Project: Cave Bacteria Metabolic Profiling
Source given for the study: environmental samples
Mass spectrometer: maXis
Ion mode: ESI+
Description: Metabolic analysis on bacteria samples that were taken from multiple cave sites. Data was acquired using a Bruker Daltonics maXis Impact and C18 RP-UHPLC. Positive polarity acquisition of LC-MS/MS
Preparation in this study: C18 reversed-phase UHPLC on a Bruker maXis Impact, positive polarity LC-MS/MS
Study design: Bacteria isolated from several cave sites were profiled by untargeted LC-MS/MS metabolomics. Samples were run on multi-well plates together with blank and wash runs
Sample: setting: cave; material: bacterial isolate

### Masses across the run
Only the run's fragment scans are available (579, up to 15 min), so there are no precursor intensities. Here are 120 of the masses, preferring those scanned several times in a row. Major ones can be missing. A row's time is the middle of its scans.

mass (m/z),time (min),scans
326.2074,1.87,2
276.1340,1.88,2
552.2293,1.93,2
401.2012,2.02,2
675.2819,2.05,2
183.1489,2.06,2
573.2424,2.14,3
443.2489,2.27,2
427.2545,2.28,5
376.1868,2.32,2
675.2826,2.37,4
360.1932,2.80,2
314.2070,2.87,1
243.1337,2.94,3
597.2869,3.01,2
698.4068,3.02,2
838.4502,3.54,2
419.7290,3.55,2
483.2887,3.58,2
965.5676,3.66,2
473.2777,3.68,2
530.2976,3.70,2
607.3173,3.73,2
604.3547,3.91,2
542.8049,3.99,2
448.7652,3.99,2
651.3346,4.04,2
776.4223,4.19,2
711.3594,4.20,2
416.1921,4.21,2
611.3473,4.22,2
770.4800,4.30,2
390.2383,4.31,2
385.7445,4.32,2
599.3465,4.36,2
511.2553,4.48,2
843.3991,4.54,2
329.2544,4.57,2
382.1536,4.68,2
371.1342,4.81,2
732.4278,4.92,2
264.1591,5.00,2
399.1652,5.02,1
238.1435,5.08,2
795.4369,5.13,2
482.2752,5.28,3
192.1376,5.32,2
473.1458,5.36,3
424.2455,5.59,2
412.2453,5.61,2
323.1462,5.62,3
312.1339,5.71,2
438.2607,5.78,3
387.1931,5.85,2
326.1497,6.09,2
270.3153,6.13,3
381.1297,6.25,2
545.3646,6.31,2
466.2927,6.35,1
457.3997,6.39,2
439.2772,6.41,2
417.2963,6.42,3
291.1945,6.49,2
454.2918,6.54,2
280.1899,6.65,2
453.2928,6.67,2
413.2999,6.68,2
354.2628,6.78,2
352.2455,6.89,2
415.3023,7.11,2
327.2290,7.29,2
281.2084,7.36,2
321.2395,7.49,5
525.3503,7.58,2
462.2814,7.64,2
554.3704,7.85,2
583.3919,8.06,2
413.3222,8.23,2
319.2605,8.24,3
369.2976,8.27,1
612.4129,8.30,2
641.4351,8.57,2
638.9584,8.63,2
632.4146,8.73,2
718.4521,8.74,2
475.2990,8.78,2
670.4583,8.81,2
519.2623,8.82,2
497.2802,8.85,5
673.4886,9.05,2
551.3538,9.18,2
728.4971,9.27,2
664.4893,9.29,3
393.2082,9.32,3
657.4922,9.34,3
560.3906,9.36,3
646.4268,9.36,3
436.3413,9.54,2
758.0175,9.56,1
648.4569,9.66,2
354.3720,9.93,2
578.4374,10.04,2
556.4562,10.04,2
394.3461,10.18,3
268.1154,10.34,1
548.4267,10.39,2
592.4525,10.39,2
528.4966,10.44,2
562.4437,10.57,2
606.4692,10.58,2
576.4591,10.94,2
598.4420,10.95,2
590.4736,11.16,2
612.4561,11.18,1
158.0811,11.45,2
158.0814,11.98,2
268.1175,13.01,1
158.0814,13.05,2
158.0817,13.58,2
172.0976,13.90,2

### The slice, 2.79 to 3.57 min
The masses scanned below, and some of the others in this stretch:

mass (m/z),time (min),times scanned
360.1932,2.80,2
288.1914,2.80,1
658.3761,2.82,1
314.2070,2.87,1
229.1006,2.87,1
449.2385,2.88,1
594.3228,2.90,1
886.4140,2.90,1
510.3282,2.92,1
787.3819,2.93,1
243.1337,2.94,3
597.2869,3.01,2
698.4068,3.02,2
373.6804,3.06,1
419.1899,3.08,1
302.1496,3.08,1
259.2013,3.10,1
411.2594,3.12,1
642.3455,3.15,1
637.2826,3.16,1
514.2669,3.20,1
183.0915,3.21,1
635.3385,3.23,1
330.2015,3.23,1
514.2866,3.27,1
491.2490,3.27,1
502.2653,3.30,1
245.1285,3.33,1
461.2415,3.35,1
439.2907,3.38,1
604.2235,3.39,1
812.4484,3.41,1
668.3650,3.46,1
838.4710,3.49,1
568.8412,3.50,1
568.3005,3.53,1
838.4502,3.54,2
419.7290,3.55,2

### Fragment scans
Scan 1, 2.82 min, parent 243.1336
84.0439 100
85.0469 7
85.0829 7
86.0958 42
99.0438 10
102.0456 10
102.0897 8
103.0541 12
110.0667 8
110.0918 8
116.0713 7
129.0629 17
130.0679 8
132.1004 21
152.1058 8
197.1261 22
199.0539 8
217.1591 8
Best ion formula, uncertain: C11H19N2O4+. (p = 0.84). Likely class: Carboxylic acids and derivatives.
Chance of each structure for C11H18N2O4 [M+H]+: 20% Pyroglutamylleucine, CC(C)CC(NC(=O)C1CCC(=O)N1)C(=O)O; 4% PyroglutamylIsoleucine, CCC(C)C(NC(=O)C1CCC(=O)N1)C(=O)O; 76% something else
Peak formulas, by exact mass: 84.0439 C4H6NO+; 86.0958 C5H12N+; 99.0438 C5H7O2+; 102.0897 C5H12NO+; 103.0541 C8H7+; 116.0713 C5H10NO2+; 132.1004 C6H14NO2+; 152.1058 C9H14NO+ (C2H5NO3 lost)

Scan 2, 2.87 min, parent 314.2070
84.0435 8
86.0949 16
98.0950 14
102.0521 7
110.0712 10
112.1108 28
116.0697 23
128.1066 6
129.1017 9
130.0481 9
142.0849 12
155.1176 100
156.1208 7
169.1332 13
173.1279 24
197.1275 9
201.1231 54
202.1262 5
Composition C15H28N3O4+; not identified further. (p = 0.99). Likely class: Carboxylic acids and derivatives.
Peak formulas, by exact mass: 84.0435 C4H6NO+; 86.0949 C5H12N+; 98.0950 C6H12N+; 110.0712 C5H8N3+; 112.1108 C7H14N+; 116.0697 C5H10NO2+; 128.1066 C7H14NO+; 129.1017 C6H13N2O+; 130.0481 C5H8NO3+; 142.0849 C7H12NO2+; 155.1176 C8H15N2O+; 169.1332 C9H17N2O+; 173.1279 C8H17N2O2+; 197.1275 C10H17N2O2+; 201.1231 C9H17N2O3+

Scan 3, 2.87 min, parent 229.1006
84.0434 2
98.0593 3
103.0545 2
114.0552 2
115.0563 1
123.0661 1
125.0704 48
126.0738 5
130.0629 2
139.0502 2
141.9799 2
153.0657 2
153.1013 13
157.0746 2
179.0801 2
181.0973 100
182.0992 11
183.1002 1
Tentatively cyclo(methionylpropyl), CSCCC1NC(=O)C2CCCN2C1=O or a related isomer (C10H16N2O2S, [M+H]+). (p = 0.58).
Peak formulas, by exact mass: 125.0704 C6H9N2O+; 153.1013 C8H13N2O+ (C2H4OS lost); 181.0973 C9H13N2O2+ (CH4S lost)

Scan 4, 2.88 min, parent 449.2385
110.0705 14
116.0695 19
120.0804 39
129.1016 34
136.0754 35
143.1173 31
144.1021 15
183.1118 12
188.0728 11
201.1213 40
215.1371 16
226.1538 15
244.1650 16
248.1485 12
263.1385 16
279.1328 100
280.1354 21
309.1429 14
Likely formula C22H32N4O6 ([M+H]+, ion C22H33N4O6+). (p = 0.92). Likely class: Polypeptides. This scan alone may not settle the call.
Chance of each structure for C22H32N4O6 [M+H]+: 15% CCC(C)C(NC(=O)CN)C(=O)N1CCCC1C(=O)NC(Cc1ccc(O)cc1)C(=O)O (in silico); 3% CC(N)C(=O)NC(C(=O)N1CCCC1C(=O)NC(Cc1ccc(O)cc1)C(=O)O)C(C)C (in silico); 82% something else
Peak formulas, by exact mass: 110.0705 C5H8N3+; 120.0804 C8H10N+; 129.1016 C6H13N2O+; 136.0754 C8H10NO+; 143.1173 C7H15N2O+; 144.1021 C7H14NO2+; 183.1118 C9H15N2O2+; 188.0728 C11H10NO2+; 201.1213 C9H17N2O3+; 215.1371 C10H19N2O3+; 226.1538 C11H20N3O2+; 244.1650 C11H22N3O3+; 248.1485 C11H22NO5+; 263.1385 C14H19N2O3+; 309.1429 C15H21N2O5+

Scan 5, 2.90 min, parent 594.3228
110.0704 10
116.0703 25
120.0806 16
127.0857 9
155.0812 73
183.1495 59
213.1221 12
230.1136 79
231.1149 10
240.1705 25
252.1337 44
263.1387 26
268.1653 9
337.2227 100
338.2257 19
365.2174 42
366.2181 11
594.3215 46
Tentatively CCC(C)C(NC(=O)C1CCCN1C(=O)CNC(=O)C1CCCN1)C(=O)N1CCCC1C(=O)NC(CC(N)=O)C(=O)O or a related isomer (C27H43N7O8, [M+H]+). (p = 0.66).
Peak formulas, by exact mass: 110.0704 C5H8N3+; 116.0703 C5H10NO2+; 120.0806 C8H10N+; 127.0857 C6H11N2O+; 155.0812 C7H11N2O2+; 183.1495 C10H19N2O+; 240.1705 C12H22N3O2+; 252.1337 C12H18N3O3+; 263.1387 C14H19N2O3+; 268.1653 C13H22N3O3+; 594.3215 precursor

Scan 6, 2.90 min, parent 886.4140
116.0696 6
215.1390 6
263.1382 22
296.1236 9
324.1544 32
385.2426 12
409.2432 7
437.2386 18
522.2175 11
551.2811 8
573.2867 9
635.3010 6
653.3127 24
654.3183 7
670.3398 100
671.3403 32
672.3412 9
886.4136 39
Likely formula C37H59N9O16 ([M+H]+, ion C37H60N9O16+). (p = 0.79)

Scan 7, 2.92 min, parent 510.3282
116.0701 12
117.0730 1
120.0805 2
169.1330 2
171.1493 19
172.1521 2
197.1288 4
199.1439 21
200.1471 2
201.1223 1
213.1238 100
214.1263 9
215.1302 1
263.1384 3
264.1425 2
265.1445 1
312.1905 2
[M+H]+ of C25H43N5O6; probably CC(C)C(N)C(=O)NC(C(=O)NC(C(=O)N1CCCC1C(=O)N1CCCC1C(=O)O)C(C)C)C(C)C or a near isomer. (p = 0.78). Likely class: Polypeptides.
Peak formulas, by exact mass: 116.0701 C5H10NO2+; 171.1493 C9H19N2O+; 199.1439 C10H19N2O2+; 213.1238 C10H17N2O3+

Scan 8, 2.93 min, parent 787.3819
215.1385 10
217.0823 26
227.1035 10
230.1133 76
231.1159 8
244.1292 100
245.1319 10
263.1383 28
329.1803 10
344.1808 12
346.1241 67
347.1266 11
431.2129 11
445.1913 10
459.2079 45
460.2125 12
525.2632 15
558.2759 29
Best ion formula, uncertain: C33H55N8O14+. This scan alone may not settle the call. (p = 0.73)

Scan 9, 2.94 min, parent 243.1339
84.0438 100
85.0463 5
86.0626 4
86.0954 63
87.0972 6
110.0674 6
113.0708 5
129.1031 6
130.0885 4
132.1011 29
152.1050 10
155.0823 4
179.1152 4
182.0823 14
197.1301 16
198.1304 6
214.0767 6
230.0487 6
Composition C11H19N2O4+; not identified further. (p = 0.96). Likely class: Carboxylic acids and derivatives. This scan alone may not settle the call.
Chance of each structure for C11H18N2O4 [M+H]+: 16% Pyroglutamylleucine, CC(C)CC(NC(=O)C1CCC(=O)N1)C(=O)O; 3% PyroglutamylIsoleucine, CCC(C)C(NC(=O)C1CCC(=O)N1)C(=O)O; 81% something else
Peak formulas, by exact mass: 84.0438 C4H6NO+; 86.0954 C5H12N+; 113.0708 C5H9N2O+; 129.1031 C6H13N2O+; 132.1011 C6H14NO2+; 155.0823 C7H11N2O2+ (C4H8O2 lost); 182.0823 C9H12NO3+ (C2H7NO lost); 197.1301 C10H17N2O2+ (CH2O2 lost)

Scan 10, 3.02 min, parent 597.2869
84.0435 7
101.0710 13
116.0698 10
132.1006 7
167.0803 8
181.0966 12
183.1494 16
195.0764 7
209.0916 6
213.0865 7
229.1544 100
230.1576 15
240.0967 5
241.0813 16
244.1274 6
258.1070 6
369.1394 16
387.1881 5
Likely formula C26H40N6O10 ([M+H]+, ion C26H41N6O10+). (p = 0.76).
Peak formulas, by exact mass: 84.0435 C4H6NO+; 101.0710 C4H9N2O+; 116.0698 C5H10NO2+; 181.0966 C9H13N2O2+; 183.1494 C10H19N2O+; 195.0764 C9H11N2O3+; 209.0916 C10H13N2O3+; 229.1544 C11H21N2O3+

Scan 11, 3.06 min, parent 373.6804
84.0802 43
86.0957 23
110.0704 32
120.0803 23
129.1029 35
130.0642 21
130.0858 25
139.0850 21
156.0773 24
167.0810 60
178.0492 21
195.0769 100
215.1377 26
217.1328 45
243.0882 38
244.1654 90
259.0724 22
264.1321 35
Fragments with one fitting formula: 86.0957 C5H12N+, 84.0802 C5H10N+. Often a marker: 86.0957 (leucine or isoleucine immonium), 84.0802 (lysine or pipecolate immonium); isomers are possible. Formula: undetermined. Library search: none.

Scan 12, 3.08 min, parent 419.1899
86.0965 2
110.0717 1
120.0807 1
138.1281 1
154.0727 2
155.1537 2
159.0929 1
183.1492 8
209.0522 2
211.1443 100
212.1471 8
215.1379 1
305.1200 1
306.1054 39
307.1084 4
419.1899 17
Likely formula C18H28N4O6 ([M+Na]+, ion C18H28N4NaO6+). Another ion of the same compound would help confirm this. (p = 0.78).
Peak formulas, by exact mass: 183.1492 C10H19N2O+; 419.1899 precursor

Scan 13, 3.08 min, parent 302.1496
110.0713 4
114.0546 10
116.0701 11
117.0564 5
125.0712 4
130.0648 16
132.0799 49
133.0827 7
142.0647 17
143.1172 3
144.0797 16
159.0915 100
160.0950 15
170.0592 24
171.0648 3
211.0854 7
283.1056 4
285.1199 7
[M+H]+ of C16H19N3O3; probably trp-pro, NC(Cc1c[nH]c2ccccc12)C(=O)N1CCCC1C(=O)O or a near isomer. (p = 0.83). Likely class: Carboxylic acids and derivatives.
Peak formulas, by exact mass: 110.0713 C5H8N3+; 114.0546 C5H8NO2+; 116.0701 C5H10NO2+; 117.0564 C5H9O3+; 125.0712 C6H9N2O+; 130.0648 C9H8N+; 132.0799 C9H10N+; 142.0647 C10H8N+; 144.0797 C10H10N+; 159.0915 C10H11N2+; 170.0592 C11H8NO+; 211.0854 C13H11N2O+ (C3H9NO2 lost)

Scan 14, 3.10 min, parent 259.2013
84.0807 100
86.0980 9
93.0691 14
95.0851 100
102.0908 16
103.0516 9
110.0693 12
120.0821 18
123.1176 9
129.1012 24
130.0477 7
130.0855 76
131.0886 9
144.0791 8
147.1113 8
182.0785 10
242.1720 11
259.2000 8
Likely formula C13H26N2O3 ([M+H]+, ion C13H27N2O3+). (p = 0.84). Likely class: Carboxylic acids and derivatives.
Chance of each structure for C13H26N2O3 [M+H]+: 5% 2-amino-6-(heptanoylamino)hexanoic acid, CCCCCCC(=O)NCCCCC(N)C(=O)O (in silico); 5% 6-amino-2-(heptanoylamino)hexanoic acid, CCCCCCC(=O)NC(CCCCN)C(=O)O (in silico); 4% 6-amino-2-(4,4-dimethylpentanoylamino)hexanoic acid, CC(C)(C)CCC(=O)NC(CCCCN)C(=O)O; 86% something else
Peak formulas, by exact mass: 84.0807 C5H10N+; 86.0980 C5H12N+; 93.0691 C7H9+; 95.0851 C7H11+; 102.0908 C5H12NO+; 103.0516 C3H7N2O2+; 120.0821 C8H10N+; 123.1176 C9H15+; 129.1012 C6H13N2O+; 130.0855 C6H12NO2+; 147.1113 C6H15N2O2+; 259.2000 precursor

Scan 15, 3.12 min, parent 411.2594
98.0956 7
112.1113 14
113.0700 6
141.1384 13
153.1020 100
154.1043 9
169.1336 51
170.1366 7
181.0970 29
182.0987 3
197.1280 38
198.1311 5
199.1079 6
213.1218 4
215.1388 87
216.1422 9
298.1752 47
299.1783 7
Likely formula C20H34N4O5 ([M+H]+, ion C20H35N4O5+). (p = 0.87).
Peak formulas, by exact mass: 98.0956 C6H12N+; 112.1113 C7H14N+; 113.0700 C5H9N2O+; 141.1384 C8H17N2+; 153.1020 C8H13N2O+; 169.1336 C9H17N2O+; 181.0970 C9H13N2O2+; 197.1280 C10H17N2O2+; 199.1079 C9H15N2O3+; 215.1388 C10H19N2O3+; 298.1752 C14H24N3O4+

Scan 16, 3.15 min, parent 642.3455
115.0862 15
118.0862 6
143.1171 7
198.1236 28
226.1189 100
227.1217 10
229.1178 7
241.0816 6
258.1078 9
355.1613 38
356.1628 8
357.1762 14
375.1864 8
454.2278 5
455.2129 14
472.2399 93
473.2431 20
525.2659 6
Likely formula C28H47N7O10 ([M+H]+, ion C28H48N7O10+). (p = 0.98). Likely class: Polypeptides.
Chance of each structure for C28H47N7O10 [M+H]+: 10% CCC(C)C(NC(=O)CN)C(=O)N1CCCC1C(=O)NC(CCC(N)=O)C(=O)NC(CCC(=O)O)C(=O)NC(C(=O)O)C(C)C (in silico); 90% something else
Peak formulas, by exact mass: 115.0862 C5H11N2O+; 118.0862 C5H12NO2+; 143.1171 C7H15N2O+; 198.1236 C9H16N3O2+; 226.1189 C10H16N3O3+

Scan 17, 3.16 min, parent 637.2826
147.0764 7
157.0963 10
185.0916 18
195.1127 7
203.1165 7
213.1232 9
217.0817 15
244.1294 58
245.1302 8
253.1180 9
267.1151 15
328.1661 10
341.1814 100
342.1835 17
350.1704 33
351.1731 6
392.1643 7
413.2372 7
Likely formula C28H40N6O11 ([M+H]+, ion C28H41N6O11+). (p = 0.92). Likely class: Polypeptides.
Peak formulas, by exact mass: 147.0764 C5H11N2O3+; 157.0963 C7H13N2O2+; 185.0916 C8H13N2O3+; 195.1127 C10H15N2O2+; 213.1232 C10H17N2O3+; 244.1294 C10H18N3O4+

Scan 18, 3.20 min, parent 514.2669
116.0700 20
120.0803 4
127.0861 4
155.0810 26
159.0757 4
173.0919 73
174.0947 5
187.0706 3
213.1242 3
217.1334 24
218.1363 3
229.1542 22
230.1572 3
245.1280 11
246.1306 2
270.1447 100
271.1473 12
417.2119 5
Likely formula C26H35N5O6 ([M+H]+, ion C26H36N5O6+). (p = 0.96). Likely class: Polypeptides.
Chance of each structure for C26H35N5O6 [M+H]+: 22% O=C(NC(Cc1ccccc1)C(=O)N1CCCC1C(=O)NCC(=O)N1CCCC1C(=O)O)C1CCCN1 (in silico); 78% something else
Peak formulas, by exact mass: 116.0700 C5H10NO2+; 127.0861 C6H11N2O+; 155.0810 C7H11N2O2+; 159.0757 C6H11N2O3+; 173.0919 C7H13N2O3+; 217.1334 C13H17N2O+; 229.1542 C11H21N2O3+; 245.1280 C14H17N2O2+; 270.1447 C12H20N3O4+; 417.2119 C21H29N4O5+ (C5H7NO lost)

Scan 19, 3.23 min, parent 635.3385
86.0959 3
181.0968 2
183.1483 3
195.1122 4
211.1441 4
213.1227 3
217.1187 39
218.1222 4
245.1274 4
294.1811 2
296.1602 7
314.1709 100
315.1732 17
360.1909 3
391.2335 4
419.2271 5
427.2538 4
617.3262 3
Likely formula C30H46N6O9 ([M+H]+, ion C30H47N6O9+). (p = 0.92). Likely class: Polypeptides.
Chance of each structure for C30H46N6O9 [M+H]+: 13% CC(C)CC(NC(=O)C1CCCN1C(=O)C1CCC(=O)N1)C(=O)N1CCCC1C(=O)N1CCCC1C(=O)NC(C(=O)O)C(C)O (in silico); 3% CCC(C)C(NC(=O)C1CCCN1C(=O)C1CCC(=O)N1)C(=O)N1CCCC1C(=O)N1CCCC1C(=O)NC(C(=O)O)C(C)O (in silico); 84% something else
Peak formulas, by exact mass: 195.1122 C10H15N2O2+; 211.1441 C11H19N2O2+

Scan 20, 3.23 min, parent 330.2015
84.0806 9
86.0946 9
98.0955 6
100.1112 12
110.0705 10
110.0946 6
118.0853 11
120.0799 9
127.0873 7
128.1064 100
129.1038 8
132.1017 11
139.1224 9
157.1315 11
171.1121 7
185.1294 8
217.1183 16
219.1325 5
Best ion formula, uncertain: C15H28N3O5+. (p = 0.56).
Peak formulas, by exact mass: 84.0806 C5H10N+; 86.0946 C5H12N+; 98.0955 C6H12N+; 100.1112 C6H14N+; 110.0705 C5H8N3+; 110.0946 C7H12N+; 118.0853 C5H12NO2+; 120.0799 C8H10N+; 127.0873 C6H11N2O+; 128.1064 C7H14NO+; 129.1038 C6H13N2O+; 132.1017 C6H14NO2+; 139.1224 C8H15N2+; 171.1121 C8H15N2O2+; 185.1294 C9H17N2O2+; 217.1183 C9H17N2O4+; 219.1325 C9H19N2O4+

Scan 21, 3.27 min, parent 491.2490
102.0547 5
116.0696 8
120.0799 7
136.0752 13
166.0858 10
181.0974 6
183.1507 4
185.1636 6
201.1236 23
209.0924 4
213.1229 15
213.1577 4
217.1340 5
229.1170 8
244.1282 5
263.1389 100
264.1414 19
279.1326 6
Likely formula C24H34N4O7 ([M+H]+, ion C24H35N4O7+). (p = 0.97). Likely class: Carboxylic acids and derivatives.
Chance of each structure for C24H34N4O7 [M+H]+: 14% CCC(C)C(NC(=O)C(N)CC(=O)O)C(=O)N1CCCC1C(=O)NC(Cc1ccccc1)C(=O)O; 12% CC(C)C(NC(=O)C(N)CCC(=O)O)C(=O)N1CCCC1C(=O)NC(Cc1ccccc1)C(=O)O (in silico); 74% something else
Peak formulas, by exact mass: 102.0547 C4H8NO2+; 116.0696 C5H10NO2+; 120.0799 C8H10N+; 136.0752 C8H10NO+; 166.0858 C9H12NO2+; 181.0974 C9H13N2O2+; 185.1636 C10H21N2O+; 201.1236 C9H17N2O3+; 213.1229 C10H17N2O3+; 217.1340 C13H17N2O+; 244.1282 C10H18N3O4+; 263.1389 C14H19N2O3+

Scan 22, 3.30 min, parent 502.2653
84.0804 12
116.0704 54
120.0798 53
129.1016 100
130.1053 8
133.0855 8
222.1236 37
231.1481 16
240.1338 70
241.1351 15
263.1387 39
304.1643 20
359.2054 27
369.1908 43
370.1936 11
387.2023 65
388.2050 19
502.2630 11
Likely formula C25H35N5O6 ([M+H]+, ion C25H36N5O6+). (p = 0.92).
Chance of each structure for C25H35N5O6 [M+H]+: 20% NCCCCC(NC(=O)C1CCC(=O)N1)C(=O)NC(Cc1ccccc1)C(=O)N1CCCC1C(=O)O (in silico); 80% something else
Peak formulas, by exact mass: 84.0804 C5H10N+; 116.0704 C5H10NO2+; 120.0798 C8H10N+; 129.1016 C6H13N2O+; 222.1236 C11H16N3O2+; 231.1481 C14H19N2O+; 240.1338 C11H18N3O3+; 263.1387 C14H19N2O3+; 369.1908 C20H25N4O3+; 387.2023 C20H27N4O4+; 502.2630 precursor

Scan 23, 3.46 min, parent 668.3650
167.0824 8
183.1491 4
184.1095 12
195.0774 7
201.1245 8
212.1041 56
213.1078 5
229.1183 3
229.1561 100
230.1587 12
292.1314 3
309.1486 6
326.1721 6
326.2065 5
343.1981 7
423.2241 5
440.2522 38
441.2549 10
Likely formula C30H49N7O10 ([M+H]+, ion C30H50N7O10+). (p = 1.00). Likely class: Peptidomimetics.
Peak formulas, by exact mass: 167.0824 C8H11N2O2+; 195.0774 C9H11N2O3+; 201.1245 C9H17N2O3+; 212.1041 C9H14N3O3+; 229.1561 C11H21N2O3+

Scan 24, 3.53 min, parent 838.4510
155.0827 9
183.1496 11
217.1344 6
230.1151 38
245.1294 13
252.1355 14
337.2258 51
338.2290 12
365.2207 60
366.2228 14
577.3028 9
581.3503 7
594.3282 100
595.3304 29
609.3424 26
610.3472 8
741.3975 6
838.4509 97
Tentatively CCC(C)C(NC(=O)C1CCCN1C(=O)CNC(=O)C1CCCN1C(=O)C(Cc1ccccc1)NC(=O)C1CCCN1)C(=O)N1CCCC1C(=O)NC(CC(N)=O)C(=O)O or a related isomer (C41H59N9O10, [M+H]+). (p = 0.52). Likely class: Peptidomimetics.
Peak formulas, by exact mass: 155.0827 C7H11N2O2+; 183.1496 C10H19N2O+; 217.1344 C13H17N2O+; 741.3975 C36H53N8O9+ (C5H7NO lost); 838.4509 precursor

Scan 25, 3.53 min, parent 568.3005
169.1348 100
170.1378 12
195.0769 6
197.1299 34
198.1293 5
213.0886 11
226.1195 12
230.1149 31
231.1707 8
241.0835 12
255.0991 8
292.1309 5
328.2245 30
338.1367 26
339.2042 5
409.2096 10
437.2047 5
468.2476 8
Likely formula C26H41N5O9 ([M+H]+, ion C26H42N5O9+). (p = 0.79). Likely class: Polypeptides.
Peak formulas, by exact mass: 169.1348 C9H17N2O+; 195.0769 C9H11N2O3+; 197.1299 C10H17N2O2+; 198.1293 C14H16N+; 213.0886 C9H13N2O4+; 226.1195 C10H16N3O3+; 230.1149 C9H16N3O4+; 231.1707 C11H23N2O3+; 338.1367 C15H20N3O6+; 468.2476 C21H34N5O7+

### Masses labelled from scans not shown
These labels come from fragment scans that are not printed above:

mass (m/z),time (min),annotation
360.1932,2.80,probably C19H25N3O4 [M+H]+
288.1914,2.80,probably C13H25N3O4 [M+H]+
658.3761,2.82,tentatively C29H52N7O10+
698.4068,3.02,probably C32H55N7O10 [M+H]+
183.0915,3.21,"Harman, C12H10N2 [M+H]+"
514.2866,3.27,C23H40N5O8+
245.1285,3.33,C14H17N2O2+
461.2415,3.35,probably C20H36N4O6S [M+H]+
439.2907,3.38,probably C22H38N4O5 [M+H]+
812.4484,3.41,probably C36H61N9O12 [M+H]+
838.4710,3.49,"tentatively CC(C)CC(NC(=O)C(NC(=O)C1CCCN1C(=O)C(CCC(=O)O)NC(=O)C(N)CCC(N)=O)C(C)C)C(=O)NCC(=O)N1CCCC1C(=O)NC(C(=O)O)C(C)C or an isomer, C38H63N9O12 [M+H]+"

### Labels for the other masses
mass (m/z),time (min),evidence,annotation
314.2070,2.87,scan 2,C15H28N3O4+
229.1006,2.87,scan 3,"tentatively cyclo(methionylpropyl) or an isomer, C10H16N2O2S [M+H]+"
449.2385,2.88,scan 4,probably C22H32N4O6 [M+H]+
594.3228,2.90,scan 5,"tentatively CCC(C)C(NC(=O)C1CCCN1C(=O)CNC(=O)C1CCCN1)C(=O)N1CCCC1C(=O)NC(CC(N)=O)C(=O)O or an isomer, C27H43N7O8 [M+H]+"
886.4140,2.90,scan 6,probably C37H59N9O16 [M+H]+
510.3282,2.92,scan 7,"likely CC(C)C(N)C(=O)NC(C(=O)NC(C(=O)N1CCCC1C(=O)N1CCCC1C(=O)O)C(C)C)C(C)C or an isomer, C25H43N5O6 [M+H]+"
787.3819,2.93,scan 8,tentatively C33H55N8O14+
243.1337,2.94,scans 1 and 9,tentatively C11H19N2O4+
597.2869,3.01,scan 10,probably C26H40N6O10 [M+H]+
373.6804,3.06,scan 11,no label
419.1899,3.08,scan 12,probably C18H28N4O6 [M+Na]+
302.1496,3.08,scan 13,"likely trp-pro or an isomer, C16H19N3O3 [M+H]+"
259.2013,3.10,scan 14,probably C13H26N2O3 [M+H]+
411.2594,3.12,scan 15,probably C20H34N4O5 [M+H]+
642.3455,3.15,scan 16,probably C28H47N7O10 [M+H]+
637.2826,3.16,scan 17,probably C28H40N6O11 [M+H]+
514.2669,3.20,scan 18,probably C26H35N5O6 [M+H]+
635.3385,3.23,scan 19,probably C30H46N6O9 [M+H]+
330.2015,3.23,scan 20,tentatively C15H28N3O5+
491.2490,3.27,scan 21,probably C24H34N4O7 [M+H]+
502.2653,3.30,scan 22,probably C25H35N5O6 [M+H]+
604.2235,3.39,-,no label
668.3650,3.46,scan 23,probably C30H49N7O10 [M+H]+
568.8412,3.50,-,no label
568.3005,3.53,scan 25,probably C26H41N5O9 [M+H]+
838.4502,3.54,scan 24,"tentatively CCC(C)C(NC(=O)C1CCCN1C(=O)CNC(=O)C1CCCN1C(=O)C(Cc1ccccc1)NC(=O)C1CCCN1)C(=O)N1CCCC1C(=O)NC(CC(N)=O)C(=O)O or an isomer, C41H59N9O10 [M+H]+"
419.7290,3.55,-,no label